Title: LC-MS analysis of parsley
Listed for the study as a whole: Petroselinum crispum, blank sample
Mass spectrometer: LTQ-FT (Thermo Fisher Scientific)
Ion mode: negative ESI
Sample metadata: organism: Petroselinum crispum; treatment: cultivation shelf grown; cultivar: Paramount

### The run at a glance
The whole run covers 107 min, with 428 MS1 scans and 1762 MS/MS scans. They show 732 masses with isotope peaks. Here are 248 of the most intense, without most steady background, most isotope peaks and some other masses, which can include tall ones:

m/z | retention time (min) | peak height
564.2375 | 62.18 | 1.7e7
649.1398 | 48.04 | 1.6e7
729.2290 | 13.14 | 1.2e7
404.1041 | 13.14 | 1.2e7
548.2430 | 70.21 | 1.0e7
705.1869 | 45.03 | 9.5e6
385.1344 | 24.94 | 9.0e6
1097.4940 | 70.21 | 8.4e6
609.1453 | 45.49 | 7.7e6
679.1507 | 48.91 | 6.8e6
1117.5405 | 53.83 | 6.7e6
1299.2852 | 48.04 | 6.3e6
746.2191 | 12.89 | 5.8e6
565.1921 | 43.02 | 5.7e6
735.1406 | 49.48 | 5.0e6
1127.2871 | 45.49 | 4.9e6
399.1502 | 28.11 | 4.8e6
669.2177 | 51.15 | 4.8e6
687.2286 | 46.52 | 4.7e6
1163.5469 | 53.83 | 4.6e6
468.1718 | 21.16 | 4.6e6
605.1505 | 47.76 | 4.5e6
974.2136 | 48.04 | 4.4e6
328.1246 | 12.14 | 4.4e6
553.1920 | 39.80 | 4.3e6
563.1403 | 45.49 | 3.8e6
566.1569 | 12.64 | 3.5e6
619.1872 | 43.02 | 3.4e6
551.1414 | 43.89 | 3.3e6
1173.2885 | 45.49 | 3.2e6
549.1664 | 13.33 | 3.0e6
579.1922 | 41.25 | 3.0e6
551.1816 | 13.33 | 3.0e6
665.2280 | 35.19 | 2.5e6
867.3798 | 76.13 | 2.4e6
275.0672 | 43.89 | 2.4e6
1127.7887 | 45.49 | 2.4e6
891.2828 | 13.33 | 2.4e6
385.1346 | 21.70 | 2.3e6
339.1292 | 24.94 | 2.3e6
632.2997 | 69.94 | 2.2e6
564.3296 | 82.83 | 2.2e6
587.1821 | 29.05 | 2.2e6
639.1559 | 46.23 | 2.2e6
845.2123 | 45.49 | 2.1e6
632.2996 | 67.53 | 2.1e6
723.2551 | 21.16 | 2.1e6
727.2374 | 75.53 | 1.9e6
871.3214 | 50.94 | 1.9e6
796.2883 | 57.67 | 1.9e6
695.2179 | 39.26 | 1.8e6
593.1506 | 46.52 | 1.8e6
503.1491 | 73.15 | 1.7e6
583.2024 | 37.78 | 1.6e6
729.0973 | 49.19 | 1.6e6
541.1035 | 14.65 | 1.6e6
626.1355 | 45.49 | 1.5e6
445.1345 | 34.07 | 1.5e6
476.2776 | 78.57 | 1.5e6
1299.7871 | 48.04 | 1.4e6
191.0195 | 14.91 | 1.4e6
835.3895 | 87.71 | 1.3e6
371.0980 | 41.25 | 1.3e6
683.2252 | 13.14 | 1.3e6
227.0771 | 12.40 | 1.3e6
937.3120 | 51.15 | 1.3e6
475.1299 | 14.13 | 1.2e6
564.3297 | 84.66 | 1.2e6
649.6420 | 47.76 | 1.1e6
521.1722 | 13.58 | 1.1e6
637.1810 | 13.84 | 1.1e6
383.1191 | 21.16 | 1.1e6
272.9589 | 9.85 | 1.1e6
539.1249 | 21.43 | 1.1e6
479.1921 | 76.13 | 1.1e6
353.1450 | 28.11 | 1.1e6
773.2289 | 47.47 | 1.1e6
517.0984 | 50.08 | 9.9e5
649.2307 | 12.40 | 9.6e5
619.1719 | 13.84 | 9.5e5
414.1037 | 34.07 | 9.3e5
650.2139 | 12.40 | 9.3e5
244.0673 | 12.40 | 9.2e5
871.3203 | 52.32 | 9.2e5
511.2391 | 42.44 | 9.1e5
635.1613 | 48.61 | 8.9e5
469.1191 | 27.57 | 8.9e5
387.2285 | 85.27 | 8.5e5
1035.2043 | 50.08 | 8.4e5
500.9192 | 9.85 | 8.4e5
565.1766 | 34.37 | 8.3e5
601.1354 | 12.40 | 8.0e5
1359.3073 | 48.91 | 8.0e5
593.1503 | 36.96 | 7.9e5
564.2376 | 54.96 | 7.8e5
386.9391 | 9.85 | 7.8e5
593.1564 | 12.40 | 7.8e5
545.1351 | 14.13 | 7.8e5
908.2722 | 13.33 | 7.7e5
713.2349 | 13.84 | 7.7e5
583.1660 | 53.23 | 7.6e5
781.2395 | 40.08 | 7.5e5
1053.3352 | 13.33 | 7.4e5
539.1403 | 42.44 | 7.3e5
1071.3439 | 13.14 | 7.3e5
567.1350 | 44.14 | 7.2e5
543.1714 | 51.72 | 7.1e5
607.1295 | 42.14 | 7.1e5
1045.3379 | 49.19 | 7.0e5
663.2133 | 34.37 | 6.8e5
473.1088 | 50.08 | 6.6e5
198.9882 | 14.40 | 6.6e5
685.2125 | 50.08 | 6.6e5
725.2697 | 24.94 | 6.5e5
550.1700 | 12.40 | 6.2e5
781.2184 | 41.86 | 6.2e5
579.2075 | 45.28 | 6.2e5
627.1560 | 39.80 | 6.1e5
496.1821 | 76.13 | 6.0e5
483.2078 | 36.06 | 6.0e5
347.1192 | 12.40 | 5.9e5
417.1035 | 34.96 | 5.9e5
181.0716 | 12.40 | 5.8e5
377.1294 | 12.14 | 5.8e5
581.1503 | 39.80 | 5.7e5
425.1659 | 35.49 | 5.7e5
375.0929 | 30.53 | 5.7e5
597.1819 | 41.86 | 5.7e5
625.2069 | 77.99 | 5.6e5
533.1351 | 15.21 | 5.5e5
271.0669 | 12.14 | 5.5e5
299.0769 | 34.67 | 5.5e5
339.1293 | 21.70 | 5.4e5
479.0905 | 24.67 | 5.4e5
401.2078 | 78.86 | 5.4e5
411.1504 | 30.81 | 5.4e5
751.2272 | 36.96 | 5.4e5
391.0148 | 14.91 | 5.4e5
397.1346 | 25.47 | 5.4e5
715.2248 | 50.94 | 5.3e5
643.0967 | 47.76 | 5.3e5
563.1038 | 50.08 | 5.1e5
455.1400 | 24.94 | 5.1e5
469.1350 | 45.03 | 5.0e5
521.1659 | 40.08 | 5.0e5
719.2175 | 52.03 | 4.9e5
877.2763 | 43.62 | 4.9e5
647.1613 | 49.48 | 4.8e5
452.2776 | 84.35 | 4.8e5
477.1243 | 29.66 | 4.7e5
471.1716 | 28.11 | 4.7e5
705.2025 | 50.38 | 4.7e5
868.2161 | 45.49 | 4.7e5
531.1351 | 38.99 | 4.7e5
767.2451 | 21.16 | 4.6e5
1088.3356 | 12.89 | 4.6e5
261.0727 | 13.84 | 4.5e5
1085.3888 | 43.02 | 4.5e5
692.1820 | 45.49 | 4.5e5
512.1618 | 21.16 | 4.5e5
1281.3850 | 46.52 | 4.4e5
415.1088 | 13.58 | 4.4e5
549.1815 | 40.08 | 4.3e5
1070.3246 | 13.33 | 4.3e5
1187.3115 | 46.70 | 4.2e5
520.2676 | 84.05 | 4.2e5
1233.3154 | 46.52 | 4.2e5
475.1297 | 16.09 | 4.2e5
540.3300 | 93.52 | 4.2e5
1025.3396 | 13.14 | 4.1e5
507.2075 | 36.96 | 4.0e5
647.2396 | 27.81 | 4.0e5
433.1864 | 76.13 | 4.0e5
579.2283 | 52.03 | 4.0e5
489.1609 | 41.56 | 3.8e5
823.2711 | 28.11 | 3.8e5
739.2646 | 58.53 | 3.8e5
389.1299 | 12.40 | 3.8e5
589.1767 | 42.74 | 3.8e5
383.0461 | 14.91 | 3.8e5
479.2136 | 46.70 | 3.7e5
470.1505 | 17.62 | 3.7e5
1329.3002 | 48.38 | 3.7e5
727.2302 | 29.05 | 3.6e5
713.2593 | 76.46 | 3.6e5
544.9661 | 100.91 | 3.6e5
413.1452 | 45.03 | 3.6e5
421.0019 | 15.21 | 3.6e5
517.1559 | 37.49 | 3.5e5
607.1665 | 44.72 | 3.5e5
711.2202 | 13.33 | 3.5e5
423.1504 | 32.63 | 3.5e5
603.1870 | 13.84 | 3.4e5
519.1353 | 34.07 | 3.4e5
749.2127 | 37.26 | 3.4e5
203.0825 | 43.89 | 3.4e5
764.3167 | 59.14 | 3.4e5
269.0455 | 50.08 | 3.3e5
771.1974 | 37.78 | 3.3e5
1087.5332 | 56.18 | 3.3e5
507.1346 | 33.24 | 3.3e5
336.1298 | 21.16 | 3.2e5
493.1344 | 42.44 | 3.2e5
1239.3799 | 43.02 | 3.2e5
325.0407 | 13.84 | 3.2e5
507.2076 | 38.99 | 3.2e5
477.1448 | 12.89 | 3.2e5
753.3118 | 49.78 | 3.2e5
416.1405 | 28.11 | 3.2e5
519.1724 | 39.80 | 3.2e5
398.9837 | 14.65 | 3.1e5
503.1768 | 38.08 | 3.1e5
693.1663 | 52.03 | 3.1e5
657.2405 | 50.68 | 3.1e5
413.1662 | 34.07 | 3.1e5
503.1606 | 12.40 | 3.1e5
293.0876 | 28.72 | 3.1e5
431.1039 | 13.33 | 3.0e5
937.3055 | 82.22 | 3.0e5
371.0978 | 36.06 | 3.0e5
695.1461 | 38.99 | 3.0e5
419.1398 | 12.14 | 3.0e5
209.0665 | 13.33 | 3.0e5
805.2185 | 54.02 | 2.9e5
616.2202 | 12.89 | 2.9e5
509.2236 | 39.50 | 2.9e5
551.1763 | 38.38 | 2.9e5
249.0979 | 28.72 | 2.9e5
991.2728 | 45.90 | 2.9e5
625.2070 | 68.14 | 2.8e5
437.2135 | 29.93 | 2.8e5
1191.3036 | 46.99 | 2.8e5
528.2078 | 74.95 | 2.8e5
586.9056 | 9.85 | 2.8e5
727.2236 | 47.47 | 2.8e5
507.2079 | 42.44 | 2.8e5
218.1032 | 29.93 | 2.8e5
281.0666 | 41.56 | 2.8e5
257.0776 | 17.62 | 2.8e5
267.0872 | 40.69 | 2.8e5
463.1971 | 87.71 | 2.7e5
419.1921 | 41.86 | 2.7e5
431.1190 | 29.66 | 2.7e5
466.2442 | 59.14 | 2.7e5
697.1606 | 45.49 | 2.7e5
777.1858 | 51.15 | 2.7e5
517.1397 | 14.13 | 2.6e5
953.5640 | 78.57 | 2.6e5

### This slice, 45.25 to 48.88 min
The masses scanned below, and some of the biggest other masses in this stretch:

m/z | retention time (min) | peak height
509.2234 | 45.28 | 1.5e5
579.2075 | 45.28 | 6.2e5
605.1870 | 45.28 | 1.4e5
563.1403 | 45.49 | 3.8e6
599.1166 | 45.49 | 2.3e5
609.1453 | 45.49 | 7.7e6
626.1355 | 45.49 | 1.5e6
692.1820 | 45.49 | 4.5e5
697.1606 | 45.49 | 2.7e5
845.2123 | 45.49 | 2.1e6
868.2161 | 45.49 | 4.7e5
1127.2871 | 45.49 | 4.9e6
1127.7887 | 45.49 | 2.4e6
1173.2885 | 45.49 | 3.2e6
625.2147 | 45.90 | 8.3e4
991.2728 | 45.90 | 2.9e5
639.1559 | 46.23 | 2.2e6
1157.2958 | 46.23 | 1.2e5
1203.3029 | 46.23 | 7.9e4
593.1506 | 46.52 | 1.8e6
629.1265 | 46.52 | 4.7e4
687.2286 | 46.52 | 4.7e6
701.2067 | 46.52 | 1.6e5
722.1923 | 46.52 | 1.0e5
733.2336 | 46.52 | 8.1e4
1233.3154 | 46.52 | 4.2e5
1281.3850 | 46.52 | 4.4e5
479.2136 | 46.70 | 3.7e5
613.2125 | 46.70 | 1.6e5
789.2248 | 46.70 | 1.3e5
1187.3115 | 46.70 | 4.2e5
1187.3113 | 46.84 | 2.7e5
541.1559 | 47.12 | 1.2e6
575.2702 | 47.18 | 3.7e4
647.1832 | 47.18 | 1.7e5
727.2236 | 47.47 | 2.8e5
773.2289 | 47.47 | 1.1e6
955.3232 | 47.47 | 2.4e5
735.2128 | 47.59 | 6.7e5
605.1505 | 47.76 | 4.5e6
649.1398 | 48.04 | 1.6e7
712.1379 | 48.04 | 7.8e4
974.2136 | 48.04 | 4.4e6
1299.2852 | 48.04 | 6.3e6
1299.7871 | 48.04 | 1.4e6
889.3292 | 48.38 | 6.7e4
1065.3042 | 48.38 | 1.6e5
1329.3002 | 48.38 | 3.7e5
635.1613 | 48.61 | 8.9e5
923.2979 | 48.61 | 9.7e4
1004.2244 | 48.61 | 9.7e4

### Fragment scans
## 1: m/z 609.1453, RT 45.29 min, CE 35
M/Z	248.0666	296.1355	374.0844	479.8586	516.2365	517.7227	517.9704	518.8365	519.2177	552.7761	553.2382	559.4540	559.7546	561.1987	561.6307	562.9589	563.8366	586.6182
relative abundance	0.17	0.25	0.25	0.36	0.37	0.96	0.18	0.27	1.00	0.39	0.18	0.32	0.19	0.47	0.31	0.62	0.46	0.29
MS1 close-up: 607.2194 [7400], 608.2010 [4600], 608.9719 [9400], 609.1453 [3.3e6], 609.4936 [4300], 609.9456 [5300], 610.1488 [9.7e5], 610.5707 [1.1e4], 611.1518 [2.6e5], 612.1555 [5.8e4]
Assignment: Composition C27H29O16-; not identified further. Much of the strong signal is not assigned to this ion.

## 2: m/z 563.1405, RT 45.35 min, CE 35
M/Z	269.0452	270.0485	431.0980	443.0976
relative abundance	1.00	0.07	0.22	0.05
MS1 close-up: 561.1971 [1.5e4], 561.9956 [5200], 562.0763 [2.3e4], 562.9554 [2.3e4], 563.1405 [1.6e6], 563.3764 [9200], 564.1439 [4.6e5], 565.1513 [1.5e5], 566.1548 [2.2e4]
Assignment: Comes out with scan 1, and together they fit one molecule, C26H28O14, as [M+HCOO]- there and [M-H]- here. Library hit: Apiin; C26H28O14; [M-H]-; O=c1cc(-c2ccc(O)cc2)oc2cc(OC3OC(CO)C(O)C(O)C3OC3OCC(O)(CO)C3O)cc(O)c12. A positional isomer or stereoisomer could give the same spectrum.
Peak assignments:
- m/z 443.0976 C22H19O10-
- m/z 431.0980 C21H19O10-
- m/z 269.0452 C15H9O5-

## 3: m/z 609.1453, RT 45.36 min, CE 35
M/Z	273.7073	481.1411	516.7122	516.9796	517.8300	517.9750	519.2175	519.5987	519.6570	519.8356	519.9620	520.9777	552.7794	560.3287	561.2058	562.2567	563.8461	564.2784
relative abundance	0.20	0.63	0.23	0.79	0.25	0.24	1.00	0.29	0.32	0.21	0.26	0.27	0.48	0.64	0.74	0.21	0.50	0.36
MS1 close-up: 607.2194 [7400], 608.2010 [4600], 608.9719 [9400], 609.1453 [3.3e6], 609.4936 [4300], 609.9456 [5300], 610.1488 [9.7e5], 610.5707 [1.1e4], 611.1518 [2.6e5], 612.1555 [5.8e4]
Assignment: Elutes with scan 2, and together they fit one molecule, C26H28O14, as [M-H]- there and [M+HCOO]- here. That would make the ion C27H29O16-.

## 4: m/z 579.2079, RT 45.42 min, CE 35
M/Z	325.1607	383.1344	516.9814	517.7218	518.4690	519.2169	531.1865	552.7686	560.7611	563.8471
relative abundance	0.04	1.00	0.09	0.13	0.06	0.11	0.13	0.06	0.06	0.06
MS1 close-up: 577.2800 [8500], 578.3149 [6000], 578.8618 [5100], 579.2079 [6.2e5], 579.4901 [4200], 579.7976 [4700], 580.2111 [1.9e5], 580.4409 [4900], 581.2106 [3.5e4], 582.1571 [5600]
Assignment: Tentative composition C28H35O13-.
Peak assignments:
- m/z 531.1865 C27H31O11-
- m/z 383.1344 C18H23O9-

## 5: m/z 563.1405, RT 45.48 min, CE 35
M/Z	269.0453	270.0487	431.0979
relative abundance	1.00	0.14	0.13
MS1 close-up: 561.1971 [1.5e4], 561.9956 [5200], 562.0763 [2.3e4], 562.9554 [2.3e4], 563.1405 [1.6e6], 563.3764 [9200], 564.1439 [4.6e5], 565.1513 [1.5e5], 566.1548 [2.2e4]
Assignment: Appears at about the same time as scan 1, and together they fit one molecule, C26H28O14, as [M+HCOO]- there and [M-H]- here. Putatively Apiin (C26H28O14, [M-H]-): O=c1cc(-c2ccc(O)cc2)oc2cc(OC3OC(CO)C(O)C(O)C3OC3OCC(O)(CO)C3O)cc(O)c12 Could also be Ambocin (O=c1c(-c2ccc(O)cc2)coc2cc(OC3OC(COC4OCC(O)(CO)C4O)C(O)C(O)C3O)cc(O)c12).
Peak assignments:
- m/z 431.0979 C21H19O10-
- m/z 269.0453 C15H9O5-

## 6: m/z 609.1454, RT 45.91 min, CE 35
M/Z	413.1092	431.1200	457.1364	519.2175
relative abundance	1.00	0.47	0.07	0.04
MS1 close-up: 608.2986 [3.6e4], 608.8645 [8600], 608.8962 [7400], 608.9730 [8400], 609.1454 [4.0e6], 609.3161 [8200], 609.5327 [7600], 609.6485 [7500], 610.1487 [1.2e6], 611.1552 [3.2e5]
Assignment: This mass peaks at the same time as that of scan 2, and the two masses fit one molecule, C26H28O14, as [M-H]- there and [M+HCOO]- here. So this ion is probably C27H29O16-.
Peak assignments:
- m/z 457.1364 C20H25O12-
- m/z 431.1200 C18H23O12-
- m/z 413.1092 C18H21O11-

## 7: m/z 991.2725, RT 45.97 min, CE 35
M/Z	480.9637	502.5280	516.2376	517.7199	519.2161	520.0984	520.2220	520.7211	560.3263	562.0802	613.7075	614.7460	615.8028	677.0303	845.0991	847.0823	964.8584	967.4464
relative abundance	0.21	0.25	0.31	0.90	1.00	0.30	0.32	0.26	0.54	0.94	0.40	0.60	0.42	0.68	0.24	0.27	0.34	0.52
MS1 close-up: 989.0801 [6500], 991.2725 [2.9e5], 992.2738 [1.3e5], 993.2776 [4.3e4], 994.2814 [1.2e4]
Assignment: Tentative composition C45H51O25-. Much of the strong signal is not assigned to this ion.

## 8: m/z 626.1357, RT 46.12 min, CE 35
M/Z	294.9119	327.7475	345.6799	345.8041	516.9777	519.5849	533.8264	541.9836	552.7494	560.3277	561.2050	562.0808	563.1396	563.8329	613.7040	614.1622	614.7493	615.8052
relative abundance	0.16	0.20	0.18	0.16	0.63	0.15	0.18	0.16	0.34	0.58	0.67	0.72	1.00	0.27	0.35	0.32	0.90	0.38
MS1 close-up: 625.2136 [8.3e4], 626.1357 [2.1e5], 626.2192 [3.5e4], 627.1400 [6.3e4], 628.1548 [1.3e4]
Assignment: This mass peaks at the same time as that of scan 2, and the two masses fit one molecule, C26H28O14, as [M-H]- there and [M+NO3]- here. Going by this scan only: Likely inorganic or metal-containing ion.

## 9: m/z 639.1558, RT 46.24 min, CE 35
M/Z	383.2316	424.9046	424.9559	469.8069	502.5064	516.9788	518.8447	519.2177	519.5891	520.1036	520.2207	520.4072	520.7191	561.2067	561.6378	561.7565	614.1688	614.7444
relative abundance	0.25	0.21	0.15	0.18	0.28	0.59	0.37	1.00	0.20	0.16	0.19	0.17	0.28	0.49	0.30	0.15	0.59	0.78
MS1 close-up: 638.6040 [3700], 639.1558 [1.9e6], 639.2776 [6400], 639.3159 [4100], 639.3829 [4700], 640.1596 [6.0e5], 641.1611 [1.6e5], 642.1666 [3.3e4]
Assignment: Tentative composition C28H31O17-. Much of the strong signal is not assigned to this ion.

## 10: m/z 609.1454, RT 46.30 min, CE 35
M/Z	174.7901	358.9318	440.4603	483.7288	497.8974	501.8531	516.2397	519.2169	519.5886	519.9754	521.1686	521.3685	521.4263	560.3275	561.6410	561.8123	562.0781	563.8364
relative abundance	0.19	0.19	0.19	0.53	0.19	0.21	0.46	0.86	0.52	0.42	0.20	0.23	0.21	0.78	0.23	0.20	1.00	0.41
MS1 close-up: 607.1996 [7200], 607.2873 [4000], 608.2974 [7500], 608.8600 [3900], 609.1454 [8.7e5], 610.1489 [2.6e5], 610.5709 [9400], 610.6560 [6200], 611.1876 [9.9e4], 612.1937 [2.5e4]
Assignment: This mass peaks at the same time as that of scan 2, and together they fit one molecule, C26H28O14, as [M-H]- there and [M+HCOO]- here. That would make the ion C27H29O16-.

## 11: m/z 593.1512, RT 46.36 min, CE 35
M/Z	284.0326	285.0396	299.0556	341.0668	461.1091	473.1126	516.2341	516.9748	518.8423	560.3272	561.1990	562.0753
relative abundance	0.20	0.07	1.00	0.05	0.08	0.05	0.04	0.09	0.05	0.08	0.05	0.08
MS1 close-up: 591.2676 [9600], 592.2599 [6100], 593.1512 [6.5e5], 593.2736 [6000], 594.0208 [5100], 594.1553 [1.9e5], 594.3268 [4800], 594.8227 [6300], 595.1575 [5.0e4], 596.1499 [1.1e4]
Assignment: C27H29O15-; most likely C27H30O15 as [M-H]-. No structure assigned. Likely class: Flavonoids.
Structure candidates for C27H30O15 [M-H]-, most likely first:
- 3'-Methoxyapiin, COc1cc(-c2cc(=O)c3c(O)cc(OC4OC(CO)C(O)C(O)C4OC4OCC(O)(CO)C4O)cc3o2)ccc1O 9%
- COc1cc(-c2cc(=O)c3c(O)cc(OC4OC(CO)C(O)C(O)C4OC4OC(CO)C(O)C4O)cc3o2)ccc1O 3%
- other 88%
Peak assignments:
- m/z 461.1091 C22H21O11-
- m/z 341.0668 C18H13O7-
- m/z 299.0556 C16H11O6-
- m/z 285.0396 C15H9O6-
- m/z 284.0326 C15H8O6-•

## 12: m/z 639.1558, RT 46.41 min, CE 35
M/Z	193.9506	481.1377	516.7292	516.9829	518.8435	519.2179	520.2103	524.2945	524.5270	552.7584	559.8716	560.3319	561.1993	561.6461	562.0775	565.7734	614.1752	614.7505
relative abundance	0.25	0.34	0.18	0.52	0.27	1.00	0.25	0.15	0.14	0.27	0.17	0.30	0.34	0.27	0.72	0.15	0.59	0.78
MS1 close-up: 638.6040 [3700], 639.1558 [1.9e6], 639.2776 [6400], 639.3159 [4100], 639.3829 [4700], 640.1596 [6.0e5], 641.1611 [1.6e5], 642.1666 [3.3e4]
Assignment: Tentative composition C28H31O17-. Much of the strong signal is not assigned to this ion.

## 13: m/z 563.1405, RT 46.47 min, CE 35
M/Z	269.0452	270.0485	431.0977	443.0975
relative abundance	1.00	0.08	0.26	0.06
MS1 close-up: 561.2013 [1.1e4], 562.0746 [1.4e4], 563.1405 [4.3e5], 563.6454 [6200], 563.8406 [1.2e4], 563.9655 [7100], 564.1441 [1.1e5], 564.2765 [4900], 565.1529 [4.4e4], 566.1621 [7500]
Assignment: This mass peaks at the same time as that of scan 1, and the two masses fit one molecule, C26H28O14, as [M+HCOO]- there and [M-H]- here. The ion is then C26H27O14-.
Structure candidates for C26H28O14 [M-H]-, most likely first:
- Apiin, O=c1cc(-c2ccc(O)cc2)oc2cc(OC3OC(CO)C(O)C(O)C3OC3OCC(O)(CO)C3O)cc(O)c12 20%
- Glucofrangulin B, Cc1cc(O)c2c(c1)C(=O)c1cc(OC3(O)COCC3(O)CO)cc(OC3OC(CO)C(O)C(O)C3O)c1C2=O 5%
- Ambocin, O=c1c(-c2ccc(O)cc2)coc2cc(OC3OC(COC4OCC(O)(CO)C4O)C(O)C(O)C3O)cc(O)c12 3%
- other 72%
Peak assignments:
- m/z 443.0975 C22H19O10-
- m/z 431.0977 C21H19O10-
- m/z 269.0452 C15H9O5-

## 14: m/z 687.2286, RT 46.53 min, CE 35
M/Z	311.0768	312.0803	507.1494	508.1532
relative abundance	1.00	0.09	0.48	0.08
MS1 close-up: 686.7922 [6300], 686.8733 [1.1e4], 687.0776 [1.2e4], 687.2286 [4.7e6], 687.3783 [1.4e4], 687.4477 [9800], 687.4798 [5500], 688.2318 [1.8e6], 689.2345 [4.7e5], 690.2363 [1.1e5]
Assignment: Tentative composition C34H39O15-.
Structure candidates for C34H40O15 [M-H]-, most likely first:
- COc1cc(C(=O)OCC2OC(Oc3ccc(C(O)C(CO)Oc4ccc(C=CCO)cc4OC)cc3OC)C(O)C(O)C2O)ccc1O 16%
- other 84%
Peak assignments:
- m/z 507.1494 C24H27O12-
- m/z 311.0768 C14H15O8-

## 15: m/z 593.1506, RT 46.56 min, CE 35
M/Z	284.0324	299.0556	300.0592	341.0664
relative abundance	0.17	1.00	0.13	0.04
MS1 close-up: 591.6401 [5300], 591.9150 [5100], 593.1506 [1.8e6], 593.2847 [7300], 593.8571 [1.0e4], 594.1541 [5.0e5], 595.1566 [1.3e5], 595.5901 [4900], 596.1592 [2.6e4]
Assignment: Likely 3'-Methoxyapiin, COc1cc(-c2cc(=O)c3c(O)cc(OC4OC(CO)C(O)C(O)C4OC4OCC(O)(CO)C4O)cc3o2)ccc1O or a close isomer (C27H30O15, [M-H]-).
Peak assignments:
- m/z 341.0664 C18H13O7-
- m/z 299.0556 C16H11O6-
- m/z 284.0324 C15H8O6-•

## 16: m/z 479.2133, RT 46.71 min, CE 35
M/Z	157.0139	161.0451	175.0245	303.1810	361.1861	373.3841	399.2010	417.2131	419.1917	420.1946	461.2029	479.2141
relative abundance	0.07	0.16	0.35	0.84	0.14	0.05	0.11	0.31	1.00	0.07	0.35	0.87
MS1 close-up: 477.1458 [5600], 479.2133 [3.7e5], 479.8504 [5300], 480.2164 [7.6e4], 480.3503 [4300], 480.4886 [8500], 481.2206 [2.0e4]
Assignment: Composition C21H35O12-; not identified further.
Peak assignments:
- m/z 479.2141 C21H35O12- (precursor)
- m/z 461.2029 C21H33O11-
- m/z 419.1917 C19H31O10-
- m/z 417.2131 C20H33O9-
- m/z 399.2010 C20H31O8-
- m/z 361.1861 C17H29O8-
- m/z 303.1810 C15H27O6-
- m/z 175.0245 C6H7O6-
- m/z 161.0451 C6H9O5-
- m/z 157.0139 C6H5O5-

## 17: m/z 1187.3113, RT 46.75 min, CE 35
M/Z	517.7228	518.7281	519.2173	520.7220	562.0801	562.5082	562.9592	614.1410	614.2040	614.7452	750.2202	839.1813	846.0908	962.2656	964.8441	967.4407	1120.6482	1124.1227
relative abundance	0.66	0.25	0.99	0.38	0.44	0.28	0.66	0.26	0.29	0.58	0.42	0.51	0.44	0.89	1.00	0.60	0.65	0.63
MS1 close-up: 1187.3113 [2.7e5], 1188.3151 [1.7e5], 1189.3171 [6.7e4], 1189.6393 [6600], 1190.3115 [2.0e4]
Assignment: Tentative composition C54H59O30-. A better scan would help confirm this. Much of the strong signal is not assigned to this ion.

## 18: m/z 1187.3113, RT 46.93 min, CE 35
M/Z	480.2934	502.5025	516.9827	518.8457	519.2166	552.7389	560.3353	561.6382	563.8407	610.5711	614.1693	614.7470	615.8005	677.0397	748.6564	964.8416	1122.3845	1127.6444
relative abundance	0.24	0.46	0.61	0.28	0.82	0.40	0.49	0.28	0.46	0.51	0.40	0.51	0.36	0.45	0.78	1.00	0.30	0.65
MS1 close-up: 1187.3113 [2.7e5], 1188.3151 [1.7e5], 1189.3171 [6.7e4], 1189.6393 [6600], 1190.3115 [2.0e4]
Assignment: Tentative composition C54H59O30-. Much of the strong signal is not assigned to this ion.

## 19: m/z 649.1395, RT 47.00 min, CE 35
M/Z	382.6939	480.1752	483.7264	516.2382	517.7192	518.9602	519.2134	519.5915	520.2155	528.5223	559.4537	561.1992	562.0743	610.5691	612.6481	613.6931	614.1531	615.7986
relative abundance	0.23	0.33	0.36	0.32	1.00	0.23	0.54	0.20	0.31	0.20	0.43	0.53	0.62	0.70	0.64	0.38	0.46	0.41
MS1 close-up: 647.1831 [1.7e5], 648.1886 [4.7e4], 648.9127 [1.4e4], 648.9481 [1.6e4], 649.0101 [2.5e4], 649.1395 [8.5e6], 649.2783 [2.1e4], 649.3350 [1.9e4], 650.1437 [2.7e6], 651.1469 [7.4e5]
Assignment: Tentative composition C29H29O17-. A better scan would help confirm this. Much of the strong signal is not assigned to this ion.

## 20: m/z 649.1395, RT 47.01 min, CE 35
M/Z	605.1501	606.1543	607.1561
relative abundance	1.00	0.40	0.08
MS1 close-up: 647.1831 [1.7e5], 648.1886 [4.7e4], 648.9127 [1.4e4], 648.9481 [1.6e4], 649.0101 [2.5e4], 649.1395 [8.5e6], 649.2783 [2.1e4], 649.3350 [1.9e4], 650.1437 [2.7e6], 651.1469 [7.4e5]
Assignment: Tentative composition C29H29O17-.
Structure candidates for C29H30O17 [M-H]-, most likely first:
- Malonylapiin, O=C(O)CC(=O)OCC1OC(Oc2cc(O)c3c(=O)cc(-c4ccc(O)cc4)oc3c2)C(OC2OCC(O)(CO)C2O)C(O)C1O 26%
- O=C(O)CC(=O)OCC1(O)COC(OC2C(Oc3cc(O)c4c(=O)cc(-c5ccc(O)cc5)oc4c3)OC(CO)C(O)C2O)C1O 4%
- Vitexin 6''-O-malonyl 2''-O-xyloside, O=C(O)CC(=O)OCC1OC(c2c(O)cc(O)c3c(=O)cc(-c4ccc(O)cc4)oc23)C(OC2OCC(O)C(O)C2O)C(O)C1O 3%
- other 67%
Peak assignments:
- m/z 605.1501 C28H29O15-

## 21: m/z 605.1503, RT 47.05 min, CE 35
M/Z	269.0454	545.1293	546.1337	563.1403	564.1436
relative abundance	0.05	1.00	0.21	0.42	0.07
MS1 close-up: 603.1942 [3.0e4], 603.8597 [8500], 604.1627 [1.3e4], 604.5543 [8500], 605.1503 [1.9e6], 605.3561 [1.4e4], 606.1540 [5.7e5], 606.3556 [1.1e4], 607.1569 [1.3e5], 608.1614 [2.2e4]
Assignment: Composition C28H29O15-; not identified further.
Peak assignments:
- m/z 563.1403 C26H27O14-
- m/z 545.1293 C26H25O13-
- m/z 269.0454 C15H9O5-

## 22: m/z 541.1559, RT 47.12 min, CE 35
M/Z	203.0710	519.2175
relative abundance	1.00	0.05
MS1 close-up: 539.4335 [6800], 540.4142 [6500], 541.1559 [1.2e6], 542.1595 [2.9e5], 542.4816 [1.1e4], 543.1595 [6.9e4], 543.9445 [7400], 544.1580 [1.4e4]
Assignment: Tentative composition C24H29O14-.
Peak assignments:
- m/z 203.0710 C12H11O3-

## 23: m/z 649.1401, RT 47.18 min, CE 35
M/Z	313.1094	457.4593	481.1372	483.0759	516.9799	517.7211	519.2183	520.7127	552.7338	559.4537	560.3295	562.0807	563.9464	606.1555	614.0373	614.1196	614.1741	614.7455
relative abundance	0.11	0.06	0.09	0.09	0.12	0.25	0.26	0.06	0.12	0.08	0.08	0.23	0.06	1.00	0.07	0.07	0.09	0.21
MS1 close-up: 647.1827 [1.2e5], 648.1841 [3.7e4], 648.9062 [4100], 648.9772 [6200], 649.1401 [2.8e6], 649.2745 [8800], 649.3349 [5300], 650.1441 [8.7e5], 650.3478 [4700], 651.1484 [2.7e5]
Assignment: Tentative composition C29H29O17-. Much of the strong signal is not assigned to this ion.

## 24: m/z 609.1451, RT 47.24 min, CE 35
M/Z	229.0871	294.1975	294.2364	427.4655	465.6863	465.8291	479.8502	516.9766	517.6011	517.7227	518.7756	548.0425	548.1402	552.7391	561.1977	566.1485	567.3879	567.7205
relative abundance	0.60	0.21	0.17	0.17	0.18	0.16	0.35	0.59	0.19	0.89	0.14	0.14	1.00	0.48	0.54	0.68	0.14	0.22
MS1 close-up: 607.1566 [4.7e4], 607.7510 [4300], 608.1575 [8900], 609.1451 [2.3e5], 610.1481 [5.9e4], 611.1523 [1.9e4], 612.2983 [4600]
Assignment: This mass peaks at the same time as that of scan 2, and the two masses fit one molecule, C26H28O14, as [M-H]- there and [M+HCOO]- here. So this ion is probably C27H29O16-.

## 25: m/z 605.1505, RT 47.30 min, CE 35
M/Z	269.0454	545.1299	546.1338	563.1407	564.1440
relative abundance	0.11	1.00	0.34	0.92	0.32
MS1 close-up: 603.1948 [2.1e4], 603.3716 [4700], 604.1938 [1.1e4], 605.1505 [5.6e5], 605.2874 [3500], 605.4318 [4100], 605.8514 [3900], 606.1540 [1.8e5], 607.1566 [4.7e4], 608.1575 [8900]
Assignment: Composition C28H29O15-; not identified further. Likely class: Flavonoids.
Peak assignments:
- m/z 563.1407 C26H27O14-
- m/z 545.1299 C26H25O13-
- m/z 269.0454 C15H9O5-

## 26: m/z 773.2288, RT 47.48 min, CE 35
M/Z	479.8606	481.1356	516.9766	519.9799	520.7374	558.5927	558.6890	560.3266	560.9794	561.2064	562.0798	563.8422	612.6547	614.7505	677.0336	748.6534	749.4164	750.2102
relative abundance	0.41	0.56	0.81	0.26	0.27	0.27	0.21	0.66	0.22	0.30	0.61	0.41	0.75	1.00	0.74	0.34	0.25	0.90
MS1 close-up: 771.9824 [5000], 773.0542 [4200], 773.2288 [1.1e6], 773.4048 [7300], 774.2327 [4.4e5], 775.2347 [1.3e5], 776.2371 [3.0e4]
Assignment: Tentative composition C37H41O18-. Much of the strong signal is not assigned to this ion.

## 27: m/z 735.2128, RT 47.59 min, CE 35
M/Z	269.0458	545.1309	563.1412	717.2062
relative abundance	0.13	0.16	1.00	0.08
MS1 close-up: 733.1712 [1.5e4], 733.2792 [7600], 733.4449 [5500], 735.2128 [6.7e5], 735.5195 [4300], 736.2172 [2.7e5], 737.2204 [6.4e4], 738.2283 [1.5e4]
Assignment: Tentative composition C34H39O18-.
Peak assignments:
- m/z 717.2062 C34H37O17-
- m/z 563.1412 C26H27O14-
- m/z 545.1309 C26H25O13-
- m/z 269.0458 C15H9O5-

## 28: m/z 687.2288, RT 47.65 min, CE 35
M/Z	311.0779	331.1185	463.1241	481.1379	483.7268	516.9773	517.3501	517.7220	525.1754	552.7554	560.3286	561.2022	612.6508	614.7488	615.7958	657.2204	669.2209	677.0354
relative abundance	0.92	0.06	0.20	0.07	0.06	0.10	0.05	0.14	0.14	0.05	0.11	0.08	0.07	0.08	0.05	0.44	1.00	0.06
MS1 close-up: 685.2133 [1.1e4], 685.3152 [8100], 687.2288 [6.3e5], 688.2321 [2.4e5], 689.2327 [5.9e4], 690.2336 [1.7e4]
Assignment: Tentative composition C34H39O15-.
Peak assignments:
- m/z 669.2209 C34H37O14-
- m/z 657.2204 C33H37O14-
- m/z 525.1754 C28H29O10-
- m/z 463.1241 C22H23O11-
- m/z 331.1185 C18H19O6-
- m/z 311.0779 C14H15O8-

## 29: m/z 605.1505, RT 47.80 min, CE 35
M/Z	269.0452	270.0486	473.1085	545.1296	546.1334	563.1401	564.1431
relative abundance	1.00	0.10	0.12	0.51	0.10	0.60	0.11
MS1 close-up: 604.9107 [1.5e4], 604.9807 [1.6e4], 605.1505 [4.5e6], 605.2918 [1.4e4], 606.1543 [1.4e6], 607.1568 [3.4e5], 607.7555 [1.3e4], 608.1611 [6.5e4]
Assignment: Composition C28H29O15-; not identified further.
Peak assignments:
- m/z 563.1401 C26H27O14-
- m/z 545.1296 C26H25O13-
- m/z 473.1085 C23H21O11-
- m/z 269.0452 C15H9O5-

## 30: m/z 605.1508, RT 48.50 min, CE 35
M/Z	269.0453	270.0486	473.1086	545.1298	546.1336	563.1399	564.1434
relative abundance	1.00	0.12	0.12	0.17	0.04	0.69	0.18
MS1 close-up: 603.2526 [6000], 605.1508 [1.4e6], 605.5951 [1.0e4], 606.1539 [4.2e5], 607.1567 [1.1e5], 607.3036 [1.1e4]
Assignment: Composition C28H29O15-; not identified further.
Peak assignments:
- m/z 563.1399 C26H27O14-
- m/z 545.1298 C26H25O13-
- m/z 473.1086 C23H21O11-
- m/z 269.0453 C15H9O5-

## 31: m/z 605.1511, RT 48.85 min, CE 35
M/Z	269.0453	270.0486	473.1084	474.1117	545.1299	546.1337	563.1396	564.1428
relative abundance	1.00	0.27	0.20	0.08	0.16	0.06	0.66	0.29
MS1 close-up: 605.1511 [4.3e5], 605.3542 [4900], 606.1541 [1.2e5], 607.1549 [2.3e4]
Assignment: Composition C28H29O15-; not identified further.
Peak assignments:
- m/z 563.1396 C26H27O14-
- m/z 545.1299 C26H25O13-
- m/z 473.1084 C23H21O11-
- m/z 269.0453 C15H9O5-

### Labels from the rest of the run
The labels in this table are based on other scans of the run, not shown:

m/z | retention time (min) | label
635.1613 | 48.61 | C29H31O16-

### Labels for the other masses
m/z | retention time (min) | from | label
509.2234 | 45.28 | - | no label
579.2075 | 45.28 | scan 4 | tentatively C28H35O13-
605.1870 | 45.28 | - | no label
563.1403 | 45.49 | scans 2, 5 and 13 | putatively Apiin or an isomer, C26H28O14 [M-H]-
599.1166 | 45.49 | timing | probably [M+Cl]- of the molecule that gives 563.1403 (putatively Apiin or an isomer)
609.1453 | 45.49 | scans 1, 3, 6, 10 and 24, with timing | probably [M+HCOO]- of the molecule that gives 563.1403 (putatively Apiin or an isomer)
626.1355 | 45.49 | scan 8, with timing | probably [M+NO3]- of the molecule that gives 563.1403 (putatively Apiin or an isomer)
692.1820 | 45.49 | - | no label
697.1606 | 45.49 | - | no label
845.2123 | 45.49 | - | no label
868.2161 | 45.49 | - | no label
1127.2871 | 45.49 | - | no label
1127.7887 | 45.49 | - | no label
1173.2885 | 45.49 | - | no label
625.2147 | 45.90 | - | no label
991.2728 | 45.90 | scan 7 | tentatively C45H51O25- (the spectrum may be mixed)
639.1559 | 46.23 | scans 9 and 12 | tentatively C28H31O17- (the spectrum may be mixed)
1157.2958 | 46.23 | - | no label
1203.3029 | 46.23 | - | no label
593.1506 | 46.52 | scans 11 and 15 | likely 3'-Methoxyapiin or an isomer, C27H30O15 [M-H]-
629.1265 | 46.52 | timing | probably [M+Cl]- of the molecule that gives 593.1506 (likely 3'-Methoxyapiin or an isomer)
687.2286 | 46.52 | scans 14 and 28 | tentatively C34H39O15-
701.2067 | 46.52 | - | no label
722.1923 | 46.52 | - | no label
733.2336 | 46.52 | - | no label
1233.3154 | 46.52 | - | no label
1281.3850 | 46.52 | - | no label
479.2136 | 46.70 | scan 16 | C21H35O12-
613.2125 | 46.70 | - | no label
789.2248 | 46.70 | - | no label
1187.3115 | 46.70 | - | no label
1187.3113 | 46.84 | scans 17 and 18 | tentatively C54H59O30- (the spectrum may be mixed)
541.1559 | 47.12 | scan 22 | tentatively C24H29O14-
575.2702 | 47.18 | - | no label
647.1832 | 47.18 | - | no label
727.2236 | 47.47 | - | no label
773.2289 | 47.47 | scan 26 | tentatively C37H41O18- (the spectrum may be mixed)
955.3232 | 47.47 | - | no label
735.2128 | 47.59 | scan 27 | tentatively C34H39O18-
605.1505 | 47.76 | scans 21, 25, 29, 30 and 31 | C28H29O15-
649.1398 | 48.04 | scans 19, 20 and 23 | tentatively C29H29O17- (the spectrum may be mixed), which with 712.1379 and 1299.2852 fits [M-H]- of C29H30O17
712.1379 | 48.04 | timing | probably [M+NO3]- of the molecule that gives 649.1398 (tentatively C29H30O17)
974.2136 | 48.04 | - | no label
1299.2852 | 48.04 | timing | probably [2M-H]- of the molecule that gives 649.1398 (tentatively C29H30O17)
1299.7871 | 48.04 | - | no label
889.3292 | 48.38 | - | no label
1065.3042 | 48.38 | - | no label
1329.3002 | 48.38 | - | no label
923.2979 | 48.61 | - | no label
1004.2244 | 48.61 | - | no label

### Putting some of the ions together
- At 45.49 min, 4 masses probably come from one molecule, putatively Apiin or an isomer (C26H28O14): 563.1403 [M-H]-, 609.1453 [M+HCOO]-, 599.1166 [M+Cl]- and 626.1355 [M+NO3]-.
- At 46.52 min, 2 masses probably come from one molecule, likely 3'-Methoxyapiin or an isomer (C27H30O15): 593.1506 [M-H]- and 629.1265 [M+Cl]-.
- At 48.04 min, 3 masses probably come from one molecule, C29H30O17: 649.1398 [M-H]-, 712.1379 [M+NO3]- and 1299.2852 [2M-H]-.